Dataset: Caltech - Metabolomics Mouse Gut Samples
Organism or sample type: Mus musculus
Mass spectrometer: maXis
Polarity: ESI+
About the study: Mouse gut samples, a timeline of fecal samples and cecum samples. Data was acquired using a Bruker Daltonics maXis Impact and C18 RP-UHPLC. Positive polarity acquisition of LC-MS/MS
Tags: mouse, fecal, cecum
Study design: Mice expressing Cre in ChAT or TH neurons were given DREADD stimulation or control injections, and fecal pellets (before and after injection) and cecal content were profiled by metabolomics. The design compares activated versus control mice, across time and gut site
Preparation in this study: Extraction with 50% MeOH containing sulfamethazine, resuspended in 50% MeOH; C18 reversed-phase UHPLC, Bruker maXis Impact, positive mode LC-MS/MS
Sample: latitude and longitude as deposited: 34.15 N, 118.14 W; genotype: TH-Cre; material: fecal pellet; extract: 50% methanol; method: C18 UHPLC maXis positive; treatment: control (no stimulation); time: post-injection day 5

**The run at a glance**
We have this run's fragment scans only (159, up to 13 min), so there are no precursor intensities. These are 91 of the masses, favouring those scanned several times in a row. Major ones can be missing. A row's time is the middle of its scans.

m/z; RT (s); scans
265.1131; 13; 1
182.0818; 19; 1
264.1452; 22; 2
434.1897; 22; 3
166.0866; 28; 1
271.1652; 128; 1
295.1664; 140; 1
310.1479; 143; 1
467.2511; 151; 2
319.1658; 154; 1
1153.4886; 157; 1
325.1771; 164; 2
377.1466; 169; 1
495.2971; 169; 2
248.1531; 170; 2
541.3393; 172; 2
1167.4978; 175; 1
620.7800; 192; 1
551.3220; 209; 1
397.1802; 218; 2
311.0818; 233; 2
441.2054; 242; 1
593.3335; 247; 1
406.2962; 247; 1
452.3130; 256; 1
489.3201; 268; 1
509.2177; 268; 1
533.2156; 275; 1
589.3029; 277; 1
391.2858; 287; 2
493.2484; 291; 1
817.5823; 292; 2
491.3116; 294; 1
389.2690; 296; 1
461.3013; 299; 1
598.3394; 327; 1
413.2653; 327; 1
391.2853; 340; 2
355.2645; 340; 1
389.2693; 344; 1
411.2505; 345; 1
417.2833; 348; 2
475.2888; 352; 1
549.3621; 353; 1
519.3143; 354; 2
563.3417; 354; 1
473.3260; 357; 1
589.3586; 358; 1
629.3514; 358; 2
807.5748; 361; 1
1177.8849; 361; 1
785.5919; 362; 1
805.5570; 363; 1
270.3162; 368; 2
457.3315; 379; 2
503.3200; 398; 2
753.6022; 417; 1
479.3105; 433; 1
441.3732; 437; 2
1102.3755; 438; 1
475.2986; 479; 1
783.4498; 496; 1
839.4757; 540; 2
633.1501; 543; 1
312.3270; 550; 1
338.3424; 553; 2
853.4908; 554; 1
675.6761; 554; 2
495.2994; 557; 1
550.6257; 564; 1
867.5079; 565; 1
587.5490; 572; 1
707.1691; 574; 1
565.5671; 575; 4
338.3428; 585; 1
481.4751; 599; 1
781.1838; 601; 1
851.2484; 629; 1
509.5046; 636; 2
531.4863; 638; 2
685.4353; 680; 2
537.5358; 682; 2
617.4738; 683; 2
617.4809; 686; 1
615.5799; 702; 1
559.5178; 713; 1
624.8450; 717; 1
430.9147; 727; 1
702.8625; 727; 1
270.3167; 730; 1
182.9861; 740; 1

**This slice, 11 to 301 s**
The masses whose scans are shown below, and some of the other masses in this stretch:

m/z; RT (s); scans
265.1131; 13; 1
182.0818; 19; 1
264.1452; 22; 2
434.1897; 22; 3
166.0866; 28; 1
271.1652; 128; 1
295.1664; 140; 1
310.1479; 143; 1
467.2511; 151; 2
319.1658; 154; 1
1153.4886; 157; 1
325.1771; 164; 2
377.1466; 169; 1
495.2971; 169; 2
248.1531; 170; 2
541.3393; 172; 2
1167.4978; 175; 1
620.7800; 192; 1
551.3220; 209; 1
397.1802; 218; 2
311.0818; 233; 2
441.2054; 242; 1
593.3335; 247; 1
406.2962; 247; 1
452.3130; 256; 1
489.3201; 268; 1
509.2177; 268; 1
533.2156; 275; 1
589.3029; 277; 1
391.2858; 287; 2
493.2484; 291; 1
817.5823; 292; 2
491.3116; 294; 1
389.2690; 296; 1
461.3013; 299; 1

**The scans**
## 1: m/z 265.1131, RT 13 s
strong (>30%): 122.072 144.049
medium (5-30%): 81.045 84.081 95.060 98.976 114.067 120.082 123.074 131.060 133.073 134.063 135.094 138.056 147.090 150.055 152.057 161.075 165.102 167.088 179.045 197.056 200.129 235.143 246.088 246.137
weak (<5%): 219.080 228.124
Tentative composition C12H17N4OS+. Likely class: Diazines.
Assigned peaks: 165.102 C9H13N2O+ (C3H4N2S lost) | 161.075 C6H13N2OS+ (C6H4N2 lost) | 144.049 C6H10NOS+ (C6H7N3 lost) | 131.060 C8H7N2+ (C4H10N2OS lost) | 122.072 C6H8N3+ (C6H9NOS lost) | 120.082 C8H10N+ (C4H7N3OS lost) | 114.067 C4H8N3O+ (C8H9NS lost) | 95.060 C5H7N2+ (C7H10N2OS lost) | 84.081 C5H10N+ (C7H7N3OS lost) | 81.045 C4H5N2+ (C8H12N2OS lost)

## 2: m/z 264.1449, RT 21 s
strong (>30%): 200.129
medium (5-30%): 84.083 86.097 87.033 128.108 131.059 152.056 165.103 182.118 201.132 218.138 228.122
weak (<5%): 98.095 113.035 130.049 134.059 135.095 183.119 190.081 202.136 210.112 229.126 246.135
Tentative composition C11H22NO6+. The call may need more than this one scan.
Assigned peaks: 200.129 C10H18NO3+ (CH2O2 + H2O lost) | 182.118 C10H16NO2+ | 152.056 C4H10NO5+ (C7H12O lost) | 128.108 C7H14NO+ (C4H8O5 lost) | 86.097 C5H12N+ (C6H10O6 lost)
Ranked candidates for C11H21NO6 [M+H]+: CC(C)CC(NCC(=O)C(O)C(O)CO)C(=O)O (0.15) | CC(C)CC(NCC1(O)OCC(O)C1O)C(=O)O (in silico) (0.05) | something else (0.80)

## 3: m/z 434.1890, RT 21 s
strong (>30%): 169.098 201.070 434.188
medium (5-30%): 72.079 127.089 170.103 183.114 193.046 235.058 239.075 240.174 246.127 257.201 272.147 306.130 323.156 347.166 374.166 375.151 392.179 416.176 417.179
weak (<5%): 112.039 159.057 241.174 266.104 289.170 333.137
Precursor loses C2H2O to 392.179. Small ions: 169.098 C8H13N2O2+, 112.039 C5H6NO2+.

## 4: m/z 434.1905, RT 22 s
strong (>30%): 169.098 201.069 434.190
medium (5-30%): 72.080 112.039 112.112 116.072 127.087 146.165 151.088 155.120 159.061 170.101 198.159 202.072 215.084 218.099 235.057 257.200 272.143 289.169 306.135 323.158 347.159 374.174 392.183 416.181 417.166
Ion C17H32N5O4S2+, likely [M+H]+ of C17H31N5O4S2; structure open. This scan alone may not settle the call.
Assigned peaks: 434.190 precursor | 416.181 C17H30N5O3S2+ (H2O lost) | 347.159 C14H27N4O2S2+ (C3H5NO2 lost) | 323.158 C12H27N4O2S2+ (C5H5NO2 lost) | 272.143 C12H22N3O2S+ (C5H10N2O2S lost) | 235.057 C8H15N2O2S2+ (C9H17N3O2 lost) | 201.069 C8H13N2O2S+ | 169.098 C8H13N2O2+ | 151.088 C8H11N2O+ | 146.165 C7H20N3+ | 127.087 C6H11N2O+ | 112.112 C7H14N+ | 112.039 C5H6NO2+

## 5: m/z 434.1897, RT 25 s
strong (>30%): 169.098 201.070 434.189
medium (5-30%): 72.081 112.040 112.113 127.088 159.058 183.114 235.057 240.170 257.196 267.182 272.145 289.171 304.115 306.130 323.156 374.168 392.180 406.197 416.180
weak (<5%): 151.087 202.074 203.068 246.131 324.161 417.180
Ion C17H32N5O4S2+, likely [M+H]+ of C17H31N5O4S2; structure open. Likely class: Carboxylic acids and derivatives.
Assigned peaks: 434.189 precursor | 416.180 C17H30N5O3S2+ (H2O lost) | 406.197 C16H32N5O3S2+ (CO lost) | 392.180 C15H30N5O3S2+ (C2H2O lost) | 374.168 C15H28N5O2S2+ (C2H4O2 lost) | 323.156 C15H23N4O2S+ | 304.115 C12H22N3O2S2+ (C5H10N2O2 lost) | 289.171 C12H25N4O2S+ (C5H7NO2S lost) | 272.145 C12H22N3O2S+ (C5H10N2O2S lost) | 267.182 C13H23N4O2+ (C4H9NO2S2 lost) | 246.131 C15H20NS+ | 203.068 C8H15N2S2+ | 183.114 C9H15N2O2+ | 169.098 C8H13N2O2+ | 151.087 C8H11N2O+ | 127.088 C6H11N2O+ | 112.113 C7H14N+ | 112.040 C5H6NO2+ | 72.081 C4H10N+

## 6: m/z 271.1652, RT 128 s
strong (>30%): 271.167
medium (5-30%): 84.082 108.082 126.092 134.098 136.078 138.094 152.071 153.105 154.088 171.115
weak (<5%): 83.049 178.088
Tentative composition C13H23N2O4+. This scan alone may not settle the call.

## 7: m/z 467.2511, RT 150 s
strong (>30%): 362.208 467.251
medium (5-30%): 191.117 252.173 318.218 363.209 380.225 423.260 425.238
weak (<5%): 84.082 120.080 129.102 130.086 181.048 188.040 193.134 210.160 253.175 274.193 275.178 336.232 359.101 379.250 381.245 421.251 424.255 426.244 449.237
Tentative composition C22H35N4O7+.
Assigned peaks: 467.251 precursor | 423.260 C21H35N4O5+ (CO2 lost) | 362.208 C19H28N3O4+ (C3H7NO3 lost) | 318.218 C18H28N3O2+ (C4H7NO5 lost) | 274.193 C16H24N3O+ (C6H11NO6 lost) | 252.173 C15H24O3+• | 210.160 C11H20N3O+ | 193.134 C11H17N2O+ | 130.086 C6H12NO2+ | 129.102 C6H13N2O+ | 120.080 C8H10N+
Ranked candidates for C22H34N4O7 [M+H]+: CC(=O)NC(CCCCN=c1ccn(CCCCC(NC(C)=O)C(=O)O)c(C)c1O)C(=O)O (0.23) | something else (0.77)

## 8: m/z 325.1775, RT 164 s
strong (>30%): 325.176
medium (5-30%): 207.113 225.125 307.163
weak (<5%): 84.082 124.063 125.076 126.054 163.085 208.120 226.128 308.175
Ion C16H25N2O5+, likely [M+H]+ of C16H24N2O5; structure open. This scan alone may not settle the call.
Assigned peaks: 325.176 precursor | 225.125 C11H17N2O3+ (C5H8O2 lost) | 207.113 C11H15N2O2+ (C5H10O3 lost) | 124.063 C6H8N2O+• | 84.082 C5H10N+
Ranked candidates for C16H24N2O5 [M+H]+: Z-DAP(BOC)-OL, CC(C)(C)OC(=O)NCC(CO)NC(=O)OCc1ccccc1 (0.09) | CC(C)(C)OC(=O)NC(CO)CNC(=O)OCc1ccccc1 (0.06) | something else (0.85)

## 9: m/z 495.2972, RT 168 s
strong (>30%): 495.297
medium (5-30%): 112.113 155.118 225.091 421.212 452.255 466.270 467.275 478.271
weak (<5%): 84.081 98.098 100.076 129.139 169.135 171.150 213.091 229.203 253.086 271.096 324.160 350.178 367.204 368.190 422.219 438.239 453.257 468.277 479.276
Ion C28H39N4O4+, likely [M+H]+ of C28H38N4O4; structure open.
Assigned peaks: 495.297 precursor | 478.271 C28H36N3O4+ (NH3 lost) | 466.270 C27H36N3O4+ (CH3N lost) | 452.255 C26H34N3O4+ (C2H5N lost) | 438.239 C25H32N3O4+ (C3H7N lost) | 367.204 C22H27N2O3+ (C6H12N2O lost) | 350.178 C22H24NO3+ (C6H15N3O lost) | 324.160 C20H22NO3+ (C8H17N3O lost) | 271.096 C14H13N3O3+• | 229.203 C11H25N4O+ | 213.091 C14H13O2+ | 171.150 C9H19N2O+ | 169.135 C9H17N2O+ | 155.118 C8H15N2O+ | 129.139 C7H17N2+ | 112.113 C7H14N+ | 100.076 C5H10NO+ | 84.081 C5H10N+
Ranked candidates for C28H38N4O4 [M+H]+: O=C1CC2NCCCNCCCCN(CCCN1)C(=O)CCc1ccc(O)c(c1)Oc1ccc2cc1 (in silico) (0.17) | something else (0.83)

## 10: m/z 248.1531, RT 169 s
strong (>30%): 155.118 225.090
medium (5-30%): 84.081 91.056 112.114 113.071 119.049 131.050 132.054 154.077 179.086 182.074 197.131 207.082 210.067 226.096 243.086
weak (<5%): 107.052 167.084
Small ions: 155.118 C8H15N2O+, 113.071 C5H9N2O+, 84.081 C5H10N+.

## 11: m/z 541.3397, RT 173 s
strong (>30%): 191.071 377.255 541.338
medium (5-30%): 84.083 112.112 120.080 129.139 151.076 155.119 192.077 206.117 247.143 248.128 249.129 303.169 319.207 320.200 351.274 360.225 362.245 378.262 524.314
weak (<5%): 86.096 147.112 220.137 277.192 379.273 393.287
Ion C30H45N4O5+, likely [M+H]+ of C30H44N4O5; structure open.
Assigned peaks: 541.338 precursor | 524.314 C30H42N3O5+ (NH3 lost) | 393.287 C21H37N4O3+ (C9H8O2 lost) | 377.255 C20H33N4O3+ (C10H12O2 lost) | 362.245 C20H32N3O3+ (C10H13NO2 lost) | 319.207 C23H27O+ | 277.192 C16H25N2O2+ | 248.128 C12H16N4O2+• | 191.071 C11H11O3+ | 155.119 C8H15N2O+ | 151.076 C9H11O2+ | 129.139 C7H17N2+ | 120.080 C8H10N+ | 112.112 C7H14N+ | 86.096 C5H12N+

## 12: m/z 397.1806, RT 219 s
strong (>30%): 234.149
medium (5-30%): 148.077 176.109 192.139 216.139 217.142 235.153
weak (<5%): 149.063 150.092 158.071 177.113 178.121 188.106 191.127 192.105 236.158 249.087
Tentative composition C19H29N2O5S+. Likely class: Carboxylic acids and derivatives.
Assigned peaks: 234.149 C14H20NO2+ (C5H9NO3S lost) | 216.139 C14H18NO+ (C5H11NO4S lost) | 192.139 C12H18NO+ | 148.077 C9H10NO+

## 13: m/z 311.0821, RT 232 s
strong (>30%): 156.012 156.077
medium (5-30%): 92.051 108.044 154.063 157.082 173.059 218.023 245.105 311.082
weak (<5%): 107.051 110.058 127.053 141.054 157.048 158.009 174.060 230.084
Likely Sulfadimethoxine, COc1cc(NS(=O)(=O)c2ccc(N)cc2)nc(OC)n1 (C12H14N4O4S, [M+H]+). Likely class: Benzene and substituted derivatives.
Assigned peaks: 311.082 precursor | 245.105 C12H13N4O2+ (H2O2S lost) | 218.023 C6H8N3O4S+ from *S(=O)(=O)Nc1cc(OC)nc(OC)n1 | 156.077 C6H10N3O2+ from *Nc1cc(OC)nc(OC)n1 | 156.012 C6H6NO2S+ from *S(=O)(=O)c1ccc(N)cc1 | 108.044 C6H6NO+ | 92.051 C6H6N+ from *c1ccc(N)cc1
Ranked candidates for C12H14N4O4S [M+H]+: Sulfadimethoxine, COc1cc(NS(=O)(=O)c2ccc(N)cc2)nc(OC)n1 (0.79) | sulphamoprine, COc1cc(OC)nc(NS(=O)(=O)c2ccc(N)cc2)n1 (0.09) | Sulfadoxine, COc1ncnc(NS(=O)(=O)c2ccc(N)cc2)c1OC (0.05) | something else (0.07)

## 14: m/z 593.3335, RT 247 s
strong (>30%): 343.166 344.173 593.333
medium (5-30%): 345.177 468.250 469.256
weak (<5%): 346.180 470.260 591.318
Ion C33H45N4O6+, likely [M+H]+ of C33H44N4O6; structure open. Likely class: Tetrapyrroles and derivatives.
Assigned peaks: 593.333 precursor | 468.250 C26H34N3O5+ (C7H11NO lost) | 344.173 C19H24N2O4+• | 343.166 C19H23N2O4+
Ranked candidates for C33H44N4O6 [M+H]+: CCC1=C(C)C(Cc2[nH]c(C=C3N=C(CC4NC(=O)C(C)C4CC)C(C)=C3CCC(=O)O)c(CCC(=O)O)c2C)NC1=O (in silico) (0.16) | something else (0.84)

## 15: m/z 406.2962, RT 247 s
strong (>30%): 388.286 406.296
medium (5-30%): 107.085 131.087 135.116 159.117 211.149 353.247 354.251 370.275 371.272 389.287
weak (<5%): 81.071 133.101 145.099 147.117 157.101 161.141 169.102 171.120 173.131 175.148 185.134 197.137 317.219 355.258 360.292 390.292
Ion C24H40NO4+, likely [M+H]+ of C24H39NO4; structure open. This scan alone may not settle the call.
Assigned peaks: 406.296 precursor | 388.286 C24H38NO3+ (H2O lost) | 370.275 C24H36NO2+ (2 H2O lost) | 360.292 C23H38NO2+ (CH2O2 lost) | 211.149 C16H19+ | 185.134 C14H17+ | 159.117 C12H15+ | 147.117 C11H15+ | 107.085 C8H11+ | 81.071 C6H9+
Ranked candidates for C24H39NO4 [M+H]+: CC(CCC(=O)O)C1CCC2C3NC(=O)CC4CC(O)CCC4(C)C3CCC12C (0.41) | CC(CCC(=O)O)C1CCC2C3C(=NO)CC4CC(O)CCC4(C)C3CCC12C (0.09) | CC(CCC(=O)O)C1CCC2C1(C)CCC1C3(C)CCC(O)CC3CC(=O)C12N (0.06) | CC(CCC(=O)O)C1(N)CCC2C3C(=O)CC4CC(O)CCC4(C)C3CCC21C (0.05) | something else (0.39)

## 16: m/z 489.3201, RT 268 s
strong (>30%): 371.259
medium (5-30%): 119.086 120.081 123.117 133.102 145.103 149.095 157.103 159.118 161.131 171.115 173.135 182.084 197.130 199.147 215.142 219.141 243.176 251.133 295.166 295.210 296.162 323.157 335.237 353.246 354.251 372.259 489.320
Small ions: 159.118 C12H15+, 133.102 C10H13+, 123.117 C9H15+, 120.081 C8H10N+, 119.086 C9H11+.

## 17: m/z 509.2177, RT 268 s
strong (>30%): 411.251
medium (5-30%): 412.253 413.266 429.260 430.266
Tentative formulas, best first: C21H37N2O10S+, score 0.12. Precursor loses SO3 to 429.260.

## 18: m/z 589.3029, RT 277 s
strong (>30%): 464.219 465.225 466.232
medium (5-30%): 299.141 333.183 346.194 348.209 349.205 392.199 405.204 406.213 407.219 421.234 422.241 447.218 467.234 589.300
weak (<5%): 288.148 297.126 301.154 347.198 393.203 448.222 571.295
Ion C33H41N4O6+, likely [M+H]+ of C33H40N4O6; structure open. Likely class: Tetrapyrroles and derivatives.
Assigned peaks: 589.300 precursor | 571.295 C33H39N4O5+ (H2O lost) | 464.219 C26H30N3O5+ (C7H11NO lost) | 447.218 C28H31O5+ (C5H10N4O lost) | 421.234 C22H33N2O6+ (C11H8N2 lost) | 406.213 C24H28N3O3+ (C9H13NO3 lost) | 405.204 C21H29N2O6+ (C12H12N2 lost) | 392.199 C23H26N3O3+ (C10H15NO3 lost) | 348.209 C22H26N3O+ | 346.194 C22H24N3O+ | 333.183 C18H25N2O4+ | 299.141 C17H19N2O3+
Ranked candidates for C33H40N4O6 [M+H]+: CC=C1C(=CC2=NC(=Cc3[nH]c(CC4NC(=O)C(CC)=C4C)c(C)c3CCC(=O)O)C(CCC(=O)O)=C2C)NC(=O)C1C (in silico) (0.13) | something else (0.87)

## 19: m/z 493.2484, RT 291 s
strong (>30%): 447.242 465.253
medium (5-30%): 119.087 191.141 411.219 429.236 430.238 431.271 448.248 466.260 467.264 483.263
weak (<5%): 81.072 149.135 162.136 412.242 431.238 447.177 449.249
Precursor loses CO to 465.253. Small ions: 119.087 C9H11+.

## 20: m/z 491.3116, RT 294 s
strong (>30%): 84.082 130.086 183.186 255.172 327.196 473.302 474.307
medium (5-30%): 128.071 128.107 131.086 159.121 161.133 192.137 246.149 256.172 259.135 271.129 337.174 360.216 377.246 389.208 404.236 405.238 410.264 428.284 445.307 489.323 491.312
Tentative composition C27H43N2O6+. This scan alone may not settle the call.
Assigned peaks: 491.312 precursor | 473.302 C27H41N2O5+ (H2O lost) | 445.307 C26H41N2O4+ (CH2O2 lost) | 405.238 C22H33N2O5+ (C5H10O lost) | 404.236 C27H32O3+• | 389.208 C21H29N2O5+ (C6H14O lost) | 377.246 C21H33N2O4+ (C6H10O2 lost) | 327.196 C21H27O3+ (C6H16N2O3 lost) | 271.129 C12H19N2O5+ | 259.135 C16H19O3+ | 255.172 C13H23N2O3+ | 246.149 C15H20NO2+ | 183.186 C11H23N2+ | 161.133 C12H17+ | 131.086 C10H11+ | 130.086 C6H12NO2+ | 128.107 C7H14NO+ | 128.071 C6H10NO2+

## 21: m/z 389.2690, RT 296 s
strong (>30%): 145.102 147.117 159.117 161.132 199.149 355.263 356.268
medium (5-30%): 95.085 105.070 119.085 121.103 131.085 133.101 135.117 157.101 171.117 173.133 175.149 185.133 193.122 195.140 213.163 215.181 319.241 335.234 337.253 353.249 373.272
The ion is C24H37O4+. Likely class: Steroids and steroid derivatives.
Assigned peaks: 353.249 C24H33O2+ (2 H2O lost) | 215.181 C16H23+ (C8H14O4 lost) | 199.149 C15H19+ (C9H18O4 lost) | 193.122 C12H17O2+ (C12H20O2 lost) | 185.133 C14H17+ | 175.149 C13H19+ | 173.133 C13H17+ | 171.117 C13H15+ | 159.117 C12H15+ | 157.101 C12H13+ | 147.117 C11H15+ | 145.102 C11H13+ | 135.117 C10H15+ | 133.101 C10H13+ | 131.085 C10H11+ | 119.085 C9H11+ | 105.070 C8H9+ | 95.085 C7H11+

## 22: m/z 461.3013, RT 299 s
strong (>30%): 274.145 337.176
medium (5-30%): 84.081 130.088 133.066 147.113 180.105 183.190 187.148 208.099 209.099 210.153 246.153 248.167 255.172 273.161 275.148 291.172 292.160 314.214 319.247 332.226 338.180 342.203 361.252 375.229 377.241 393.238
Small ions: 147.113 C6H15N2O2+, 84.081 C5H10N+.

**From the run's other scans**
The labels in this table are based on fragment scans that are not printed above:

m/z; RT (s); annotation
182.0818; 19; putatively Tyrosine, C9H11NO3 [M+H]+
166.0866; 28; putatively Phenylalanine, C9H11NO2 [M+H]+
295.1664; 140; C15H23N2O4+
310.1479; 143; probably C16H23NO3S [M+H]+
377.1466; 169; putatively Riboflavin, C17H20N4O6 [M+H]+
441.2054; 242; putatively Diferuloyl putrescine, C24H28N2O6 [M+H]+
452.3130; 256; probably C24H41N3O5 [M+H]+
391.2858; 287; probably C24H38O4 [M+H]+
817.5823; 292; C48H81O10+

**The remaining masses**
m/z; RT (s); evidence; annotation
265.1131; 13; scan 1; tentatively C12H17N4OS+
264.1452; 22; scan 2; tentatively C11H22NO6+
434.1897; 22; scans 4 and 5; probably C17H31N5O4S2 [M+H]+
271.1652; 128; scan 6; tentatively C13H23N2O4+
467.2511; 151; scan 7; tentatively C22H35N4O7+
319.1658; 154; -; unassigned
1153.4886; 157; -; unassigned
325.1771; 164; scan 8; probably C16H24N2O5 [M+H]+
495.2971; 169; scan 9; probably C28H38N4O4 [M+H]+
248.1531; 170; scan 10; unassigned
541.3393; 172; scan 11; probably C30H44N4O5 [M+H]+
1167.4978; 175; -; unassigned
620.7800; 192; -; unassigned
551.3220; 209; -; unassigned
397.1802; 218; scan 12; tentatively C19H29N2O5S+
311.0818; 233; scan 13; likely Sulfadimethoxine, C12H14N4O4S [M+H]+, often an added standard
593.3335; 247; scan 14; probably C33H44N4O6 [M+H]+
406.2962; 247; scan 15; probably C24H39NO4 [M+H]+
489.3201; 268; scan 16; unassigned
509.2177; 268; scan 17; unassigned
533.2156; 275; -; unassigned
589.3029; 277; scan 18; probably C33H40N4O6 [M+H]+
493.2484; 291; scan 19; unassigned
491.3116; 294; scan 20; tentatively C27H43N2O6+
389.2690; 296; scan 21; C24H37O4+
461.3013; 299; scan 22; unassigned